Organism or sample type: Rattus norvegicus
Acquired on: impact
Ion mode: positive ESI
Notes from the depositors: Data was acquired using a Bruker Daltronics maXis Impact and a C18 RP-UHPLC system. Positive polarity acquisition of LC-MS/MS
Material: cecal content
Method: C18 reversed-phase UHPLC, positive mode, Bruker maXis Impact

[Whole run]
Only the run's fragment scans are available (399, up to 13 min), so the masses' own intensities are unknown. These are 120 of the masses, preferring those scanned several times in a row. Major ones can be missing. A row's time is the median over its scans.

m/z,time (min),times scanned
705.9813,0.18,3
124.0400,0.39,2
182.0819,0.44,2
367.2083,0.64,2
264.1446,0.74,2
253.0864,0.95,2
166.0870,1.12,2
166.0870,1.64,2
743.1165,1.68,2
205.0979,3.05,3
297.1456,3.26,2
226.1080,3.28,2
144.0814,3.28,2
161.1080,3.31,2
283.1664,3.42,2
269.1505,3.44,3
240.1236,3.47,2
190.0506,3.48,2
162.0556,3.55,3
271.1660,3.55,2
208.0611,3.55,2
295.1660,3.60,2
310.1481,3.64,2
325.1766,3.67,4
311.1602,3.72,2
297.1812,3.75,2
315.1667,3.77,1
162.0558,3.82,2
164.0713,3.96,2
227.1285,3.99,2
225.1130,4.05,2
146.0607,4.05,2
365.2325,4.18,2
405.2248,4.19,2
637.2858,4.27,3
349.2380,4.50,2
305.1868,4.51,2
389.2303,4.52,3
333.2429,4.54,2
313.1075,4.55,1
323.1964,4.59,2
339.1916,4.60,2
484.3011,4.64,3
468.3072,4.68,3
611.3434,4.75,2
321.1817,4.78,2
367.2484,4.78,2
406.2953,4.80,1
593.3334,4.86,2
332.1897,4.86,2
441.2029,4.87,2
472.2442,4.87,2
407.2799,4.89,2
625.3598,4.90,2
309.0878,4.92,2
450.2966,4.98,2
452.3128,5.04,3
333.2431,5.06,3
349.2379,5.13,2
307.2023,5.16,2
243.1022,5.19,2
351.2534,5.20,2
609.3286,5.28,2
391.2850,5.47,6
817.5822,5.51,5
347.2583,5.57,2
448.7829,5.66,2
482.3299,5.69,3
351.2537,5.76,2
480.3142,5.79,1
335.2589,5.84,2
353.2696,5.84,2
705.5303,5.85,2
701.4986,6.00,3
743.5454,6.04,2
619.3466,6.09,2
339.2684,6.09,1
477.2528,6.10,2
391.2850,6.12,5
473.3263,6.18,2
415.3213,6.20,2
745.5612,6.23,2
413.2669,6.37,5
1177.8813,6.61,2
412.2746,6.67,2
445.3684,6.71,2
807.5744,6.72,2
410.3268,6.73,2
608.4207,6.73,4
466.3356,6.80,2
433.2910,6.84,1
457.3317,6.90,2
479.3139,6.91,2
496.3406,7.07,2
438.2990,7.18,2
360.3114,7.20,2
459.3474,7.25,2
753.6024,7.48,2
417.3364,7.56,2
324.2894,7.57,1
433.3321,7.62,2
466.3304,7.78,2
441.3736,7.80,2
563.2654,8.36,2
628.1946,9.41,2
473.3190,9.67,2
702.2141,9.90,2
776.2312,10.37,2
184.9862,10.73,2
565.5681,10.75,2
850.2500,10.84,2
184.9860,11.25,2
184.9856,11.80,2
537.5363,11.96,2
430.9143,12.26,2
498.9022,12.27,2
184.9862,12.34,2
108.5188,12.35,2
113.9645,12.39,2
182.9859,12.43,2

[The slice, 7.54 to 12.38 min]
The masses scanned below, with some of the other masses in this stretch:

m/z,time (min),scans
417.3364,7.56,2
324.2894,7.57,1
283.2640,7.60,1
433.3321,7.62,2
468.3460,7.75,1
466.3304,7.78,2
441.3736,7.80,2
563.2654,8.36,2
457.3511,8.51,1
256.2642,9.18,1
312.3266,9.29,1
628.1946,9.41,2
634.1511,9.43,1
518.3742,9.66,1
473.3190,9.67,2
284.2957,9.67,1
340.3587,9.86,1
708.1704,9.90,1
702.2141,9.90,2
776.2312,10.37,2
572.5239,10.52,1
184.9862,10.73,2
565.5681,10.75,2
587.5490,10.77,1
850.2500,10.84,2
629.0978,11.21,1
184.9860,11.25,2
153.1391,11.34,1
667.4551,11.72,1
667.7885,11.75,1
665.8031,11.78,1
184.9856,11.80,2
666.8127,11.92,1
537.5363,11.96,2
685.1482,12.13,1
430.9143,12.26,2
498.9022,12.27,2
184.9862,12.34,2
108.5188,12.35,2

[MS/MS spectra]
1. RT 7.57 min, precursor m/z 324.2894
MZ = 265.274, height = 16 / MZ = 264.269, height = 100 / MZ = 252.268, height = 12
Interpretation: Probably Cer 20:1;O2, C20H39NO3, as [M+H-H2O]+. Estimated probability 0.74.
Peak formulas, by exact mass:
  m/z 252.268 C17H34N+ loss of C3H4O2
  m/z 264.269 C18H34N+ loss of C2H4O2

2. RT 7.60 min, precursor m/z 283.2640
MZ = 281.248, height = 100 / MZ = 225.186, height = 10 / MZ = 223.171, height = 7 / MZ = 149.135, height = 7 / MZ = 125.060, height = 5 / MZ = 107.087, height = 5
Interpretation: Composition C18H35O2+; not identified further. A better scan would help confirm this.

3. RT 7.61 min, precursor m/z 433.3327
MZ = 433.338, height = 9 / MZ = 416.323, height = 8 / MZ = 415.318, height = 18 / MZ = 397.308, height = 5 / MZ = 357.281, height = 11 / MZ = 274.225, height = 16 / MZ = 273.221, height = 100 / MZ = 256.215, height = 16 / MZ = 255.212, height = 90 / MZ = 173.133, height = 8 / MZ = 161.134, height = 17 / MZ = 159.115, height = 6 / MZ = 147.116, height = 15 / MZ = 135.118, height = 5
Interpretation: Tentatively Barbourgenin, CC1C2C(CC3C4CCC5CC(O)CCC5(C)C4CCC32C)OC12CCC(CO)CO2 or a related isomer (C27H44O4, [M+H]+). Estimated probability 0.50.
Peak formulas, by exact mass:
  m/z 135.118 C10H15+
  m/z 147.116 C11H15+
  m/z 161.134 C12H17+
  m/z 173.133 C13H17+
  m/z 255.212 C19H27+
  m/z 273.221 C19H29O+
  m/z 357.281 C24H37O2+ loss of C3H8O2
  m/z 433.338 C27H45O4+ (precursor)

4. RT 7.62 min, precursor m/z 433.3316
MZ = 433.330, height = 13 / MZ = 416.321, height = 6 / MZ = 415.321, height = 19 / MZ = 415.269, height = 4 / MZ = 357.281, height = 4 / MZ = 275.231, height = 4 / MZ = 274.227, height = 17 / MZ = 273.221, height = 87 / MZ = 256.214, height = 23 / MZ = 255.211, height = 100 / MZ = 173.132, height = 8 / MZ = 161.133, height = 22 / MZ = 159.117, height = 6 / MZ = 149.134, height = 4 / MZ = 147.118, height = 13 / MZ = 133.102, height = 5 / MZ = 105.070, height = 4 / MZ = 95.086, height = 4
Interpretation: Tentatively Barbourgenin, CC1C2C(CC3C4CCC5CC(O)CCC5(C)C4CCC32C)OC12CCC(CO)CO2 or a related isomer (C27H44O4, [M+H]+). Estimated probability 0.50.
Peak formulas, by exact mass:
  m/z 95.086 C7H11+
  m/z 105.070 C8H9+
  m/z 133.102 C10H13+
  m/z 147.118 C11H15+
  m/z 149.134 C11H17+
  m/z 159.117 C12H15+
  m/z 161.133 C12H17+
  m/z 173.132 C13H17+
  m/z 255.211 C19H27+
  m/z 273.221 C19H29O+
  m/z 357.281 C24H37O2+ loss of C3H8O2
  m/z 415.321 C27H43O3+ loss of H2O
  m/z 433.330 C27H45O4+ (precursor)

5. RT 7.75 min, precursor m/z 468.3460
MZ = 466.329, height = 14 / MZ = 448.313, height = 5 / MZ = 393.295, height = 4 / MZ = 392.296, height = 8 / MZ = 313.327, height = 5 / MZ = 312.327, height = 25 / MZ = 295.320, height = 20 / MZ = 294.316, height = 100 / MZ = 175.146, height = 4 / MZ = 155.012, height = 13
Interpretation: Probably LPE O-18:0, C23H50NO6P, as [M+H]+. Estimated probability 0.89.
Peak formulas, by exact mass:
  m/z 155.012 C3H8O5P+
  m/z 294.316 C20H40N+
  m/z 312.327 C20H42NO+
  m/z 392.296 C20H43NO4P+ loss of C3H8O2

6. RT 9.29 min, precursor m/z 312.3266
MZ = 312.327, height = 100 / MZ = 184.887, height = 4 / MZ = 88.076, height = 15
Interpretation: Composition C20H42NO+; not identified further. A better scan would help confirm this. Estimated probability 0.96.
Peak formulas, by exact mass:
  m/z 88.076 C4H10NO+
  m/z 312.327 C20H42NO+ (precursor)

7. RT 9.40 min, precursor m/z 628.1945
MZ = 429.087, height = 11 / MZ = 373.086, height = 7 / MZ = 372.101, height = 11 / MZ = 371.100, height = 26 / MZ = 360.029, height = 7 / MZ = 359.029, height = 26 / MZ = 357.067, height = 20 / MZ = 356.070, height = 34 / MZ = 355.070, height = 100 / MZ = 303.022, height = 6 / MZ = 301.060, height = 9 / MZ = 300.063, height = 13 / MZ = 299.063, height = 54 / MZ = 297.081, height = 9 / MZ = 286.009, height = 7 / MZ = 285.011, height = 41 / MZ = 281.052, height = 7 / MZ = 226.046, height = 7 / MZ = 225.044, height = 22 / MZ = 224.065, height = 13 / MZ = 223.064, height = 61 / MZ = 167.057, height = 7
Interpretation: Reads as siloxane background ion. Estimated probability 0.95.

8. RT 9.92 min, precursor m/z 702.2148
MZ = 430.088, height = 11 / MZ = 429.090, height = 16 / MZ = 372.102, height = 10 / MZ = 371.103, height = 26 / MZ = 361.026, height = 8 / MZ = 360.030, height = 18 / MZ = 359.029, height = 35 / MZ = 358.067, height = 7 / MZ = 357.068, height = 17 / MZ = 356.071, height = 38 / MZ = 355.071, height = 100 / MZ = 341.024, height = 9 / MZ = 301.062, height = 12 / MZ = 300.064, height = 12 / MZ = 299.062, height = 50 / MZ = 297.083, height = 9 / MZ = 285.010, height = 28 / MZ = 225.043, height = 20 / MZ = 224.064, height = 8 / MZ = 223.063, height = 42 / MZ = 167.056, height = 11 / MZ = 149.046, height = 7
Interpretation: Reads as siloxane background ion. Estimated probability 0.95.

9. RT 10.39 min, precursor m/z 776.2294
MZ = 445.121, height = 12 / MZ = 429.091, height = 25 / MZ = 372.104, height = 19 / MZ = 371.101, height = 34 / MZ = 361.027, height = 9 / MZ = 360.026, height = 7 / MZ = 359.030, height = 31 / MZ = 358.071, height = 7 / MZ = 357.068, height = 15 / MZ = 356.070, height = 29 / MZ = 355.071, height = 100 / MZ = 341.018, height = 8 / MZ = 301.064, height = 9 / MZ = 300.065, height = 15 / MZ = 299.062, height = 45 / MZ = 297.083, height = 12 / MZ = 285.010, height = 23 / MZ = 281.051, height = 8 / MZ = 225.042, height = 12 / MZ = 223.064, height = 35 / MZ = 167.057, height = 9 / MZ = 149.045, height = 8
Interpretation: Reads as siloxane background ion. Estimated probability 0.95.

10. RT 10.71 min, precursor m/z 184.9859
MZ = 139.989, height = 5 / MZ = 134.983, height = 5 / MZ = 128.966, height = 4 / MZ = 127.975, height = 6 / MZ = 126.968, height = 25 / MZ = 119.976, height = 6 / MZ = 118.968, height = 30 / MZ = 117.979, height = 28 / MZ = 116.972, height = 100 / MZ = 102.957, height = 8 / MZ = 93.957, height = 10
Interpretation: Reads as inorganic or metal-containing ion. Estimated probability 0.80.

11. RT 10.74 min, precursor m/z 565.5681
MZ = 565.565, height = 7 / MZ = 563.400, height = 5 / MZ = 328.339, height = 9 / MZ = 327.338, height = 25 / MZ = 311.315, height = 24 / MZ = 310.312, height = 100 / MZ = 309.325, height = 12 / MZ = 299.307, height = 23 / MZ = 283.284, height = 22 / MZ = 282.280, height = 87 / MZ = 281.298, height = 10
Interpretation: [M+H]+ of C36H72N2O2; probably N-[2-(hexadecanoylamino)ethyl]octadecanamide, CCCCCCCCCCCCCCCCCC(=O)NCCNC(=O)CCCCCCCCCCCCCCC or a near isomer. Estimated probability 0.73. Likely class: Fatty Acyls.
Peak formulas, by exact mass:
  m/z 281.298 C18H37N2+
  m/z 282.280 C18H36NO+
  m/z 299.307 C18H39N2O+
  m/z 309.325 C20H41N2+
  m/z 310.312 C20H40NO+
  m/z 327.338 C20H43N2O+
  m/z 565.565 C36H73N2O2+ (precursor)

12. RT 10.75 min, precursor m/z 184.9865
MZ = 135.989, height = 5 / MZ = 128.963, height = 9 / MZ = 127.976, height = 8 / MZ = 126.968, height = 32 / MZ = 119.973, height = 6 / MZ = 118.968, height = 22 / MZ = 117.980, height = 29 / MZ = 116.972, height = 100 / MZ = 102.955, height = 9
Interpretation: Reads as inorganic or metal-containing ion. Estimated probability 0.80.

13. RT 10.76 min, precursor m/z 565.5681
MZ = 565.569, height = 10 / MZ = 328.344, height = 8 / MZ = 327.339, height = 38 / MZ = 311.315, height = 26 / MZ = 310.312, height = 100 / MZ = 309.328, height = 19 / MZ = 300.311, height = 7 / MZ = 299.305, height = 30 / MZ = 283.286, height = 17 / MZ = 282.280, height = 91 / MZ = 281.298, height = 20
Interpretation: [M+H]+ of C36H72N2O2; probably N-[2-(hexadecanoylamino)ethyl]octadecanamide, CCCCCCCCCCCCCCCCCC(=O)NCCNC(=O)CCCCCCCCCCCCCCC or a near isomer. Estimated probability 0.73. Likely class: Fatty Acyls.
Peak formulas, by exact mass:
  m/z 281.298 C18H37N2+
  m/z 282.280 C18H36NO+
  m/z 299.305 C18H39N2O+
  m/z 309.328 C20H41N2+
  m/z 310.312 C20H40NO+
  m/z 327.339 C20H43N2O+
  m/z 565.569 C36H73N2O2+ (precursor)

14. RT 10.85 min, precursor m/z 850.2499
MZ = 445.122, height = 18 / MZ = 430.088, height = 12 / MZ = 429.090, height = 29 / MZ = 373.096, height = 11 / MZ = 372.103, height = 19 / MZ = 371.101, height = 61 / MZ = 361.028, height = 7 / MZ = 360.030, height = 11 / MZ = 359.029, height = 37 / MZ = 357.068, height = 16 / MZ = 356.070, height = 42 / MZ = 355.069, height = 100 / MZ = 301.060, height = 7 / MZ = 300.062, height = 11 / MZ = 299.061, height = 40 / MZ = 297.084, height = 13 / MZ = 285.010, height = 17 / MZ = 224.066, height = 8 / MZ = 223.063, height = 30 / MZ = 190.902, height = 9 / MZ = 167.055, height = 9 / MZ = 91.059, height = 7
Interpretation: Reads as siloxane background ion. Estimated probability 0.95.

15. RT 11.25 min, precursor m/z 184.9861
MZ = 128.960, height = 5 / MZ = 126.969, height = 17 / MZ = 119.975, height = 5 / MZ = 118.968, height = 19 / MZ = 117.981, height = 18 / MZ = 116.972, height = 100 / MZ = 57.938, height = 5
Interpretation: Reads as inorganic or metal-containing ion. Estimated probability 0.80.

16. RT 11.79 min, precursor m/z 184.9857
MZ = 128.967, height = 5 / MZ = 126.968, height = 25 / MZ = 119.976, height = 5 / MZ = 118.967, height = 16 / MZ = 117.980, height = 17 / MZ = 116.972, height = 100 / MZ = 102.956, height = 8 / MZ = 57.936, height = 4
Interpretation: Reads as inorganic or metal-containing ion. Estimated probability 0.80.

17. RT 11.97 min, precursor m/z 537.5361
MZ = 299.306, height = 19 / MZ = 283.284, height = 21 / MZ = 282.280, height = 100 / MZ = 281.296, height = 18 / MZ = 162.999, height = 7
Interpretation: Tentatively N-[2-(hexadecanoylamino)ethyl]hexadecanamide, CCCCCCCCCCCCCCCC(=O)NCCNC(=O)CCCCCCCCCCCCCCC or a related isomer (C34H68N2O2, [M+H]+). Estimated probability 0.67. Likely class: Fatty Acyls.
Peak formulas, by exact mass:
  m/z 281.296 C18H37N2+
  m/z 282.280 C18H36NO+
  m/z 299.306 C18H39N2O+

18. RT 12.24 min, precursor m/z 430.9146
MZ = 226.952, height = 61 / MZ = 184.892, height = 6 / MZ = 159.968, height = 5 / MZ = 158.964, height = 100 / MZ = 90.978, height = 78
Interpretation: Reads as salt cluster ion. Estimated probability 0.80.

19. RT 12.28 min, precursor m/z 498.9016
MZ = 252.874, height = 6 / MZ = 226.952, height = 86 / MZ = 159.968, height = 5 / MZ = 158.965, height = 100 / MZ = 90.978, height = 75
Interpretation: Reads as salt cluster ion. Estimated probability 0.96.

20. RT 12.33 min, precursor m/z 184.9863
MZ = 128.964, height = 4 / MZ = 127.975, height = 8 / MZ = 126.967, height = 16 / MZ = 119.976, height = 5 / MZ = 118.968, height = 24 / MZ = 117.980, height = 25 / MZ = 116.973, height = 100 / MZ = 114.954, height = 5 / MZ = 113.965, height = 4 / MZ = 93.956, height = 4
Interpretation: Reads as inorganic or metal-containing ion. Estimated probability 0.80.

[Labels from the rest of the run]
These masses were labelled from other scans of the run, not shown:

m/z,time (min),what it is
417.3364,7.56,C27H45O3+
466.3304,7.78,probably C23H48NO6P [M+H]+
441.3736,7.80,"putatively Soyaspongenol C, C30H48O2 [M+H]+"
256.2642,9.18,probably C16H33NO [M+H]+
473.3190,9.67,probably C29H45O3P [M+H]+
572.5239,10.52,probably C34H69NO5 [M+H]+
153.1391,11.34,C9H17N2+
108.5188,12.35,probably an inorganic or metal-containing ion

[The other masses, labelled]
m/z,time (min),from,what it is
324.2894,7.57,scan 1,"likely Cer 20:1;O2, C20H39NO3 [M+H-H2O]+"
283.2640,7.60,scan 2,probably C18H35O2+
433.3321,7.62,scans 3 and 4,"tentatively Barbourgenin or an isomer, C27H44O4 [M+H]+"
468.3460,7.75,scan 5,"likely LPE O-18:0, C23H50NO6P [M+H]+"
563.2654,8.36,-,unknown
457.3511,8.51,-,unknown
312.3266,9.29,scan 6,probably C20H42NO+
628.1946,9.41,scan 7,probably a siloxane background ion
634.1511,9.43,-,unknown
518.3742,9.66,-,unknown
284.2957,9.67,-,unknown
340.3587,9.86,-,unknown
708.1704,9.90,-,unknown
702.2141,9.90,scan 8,probably a siloxane background ion
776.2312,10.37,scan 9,probably a siloxane background ion
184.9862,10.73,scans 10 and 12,probably an inorganic or metal-containing ion
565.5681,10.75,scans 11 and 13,"likely N-[2-(hexadecanoylamino)ethyl]octadecanamide or an isomer, C36H72N2O2 [M+H]+, usually a lab contaminant"
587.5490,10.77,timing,"probably [M+Na]+ of the molecule that gives 565.5681 (likely N-[2-(hexadecanoylamino)ethyl]octadecanamide or an isomer), usually a lab contaminant"
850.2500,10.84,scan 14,probably a siloxane background ion
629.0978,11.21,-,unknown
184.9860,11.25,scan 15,probably an inorganic or metal-containing ion
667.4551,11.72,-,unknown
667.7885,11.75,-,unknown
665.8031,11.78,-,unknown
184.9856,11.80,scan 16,probably an inorganic or metal-containing ion
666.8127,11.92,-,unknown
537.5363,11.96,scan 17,"tentatively N-[2-(hexadecanoylamino)ethyl]hexadecanamide or an isomer, C34H68N2O2 [M+H]+, usually a lab contaminant"
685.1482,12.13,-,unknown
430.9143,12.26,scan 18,probably a salt cluster ion
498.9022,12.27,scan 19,probably a salt cluster ion
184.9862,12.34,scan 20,probably an inorganic or metal-containing ion

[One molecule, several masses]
- At 10.75 min, 2 masses probably come from one molecule, likely N-[2-(hexadecanoylamino)ethyl]octadecanamide or an isomer (C36H72N2O2), usually a lab contaminant: 565.5681 [M+H]+ and 587.5490 [M+Na]+.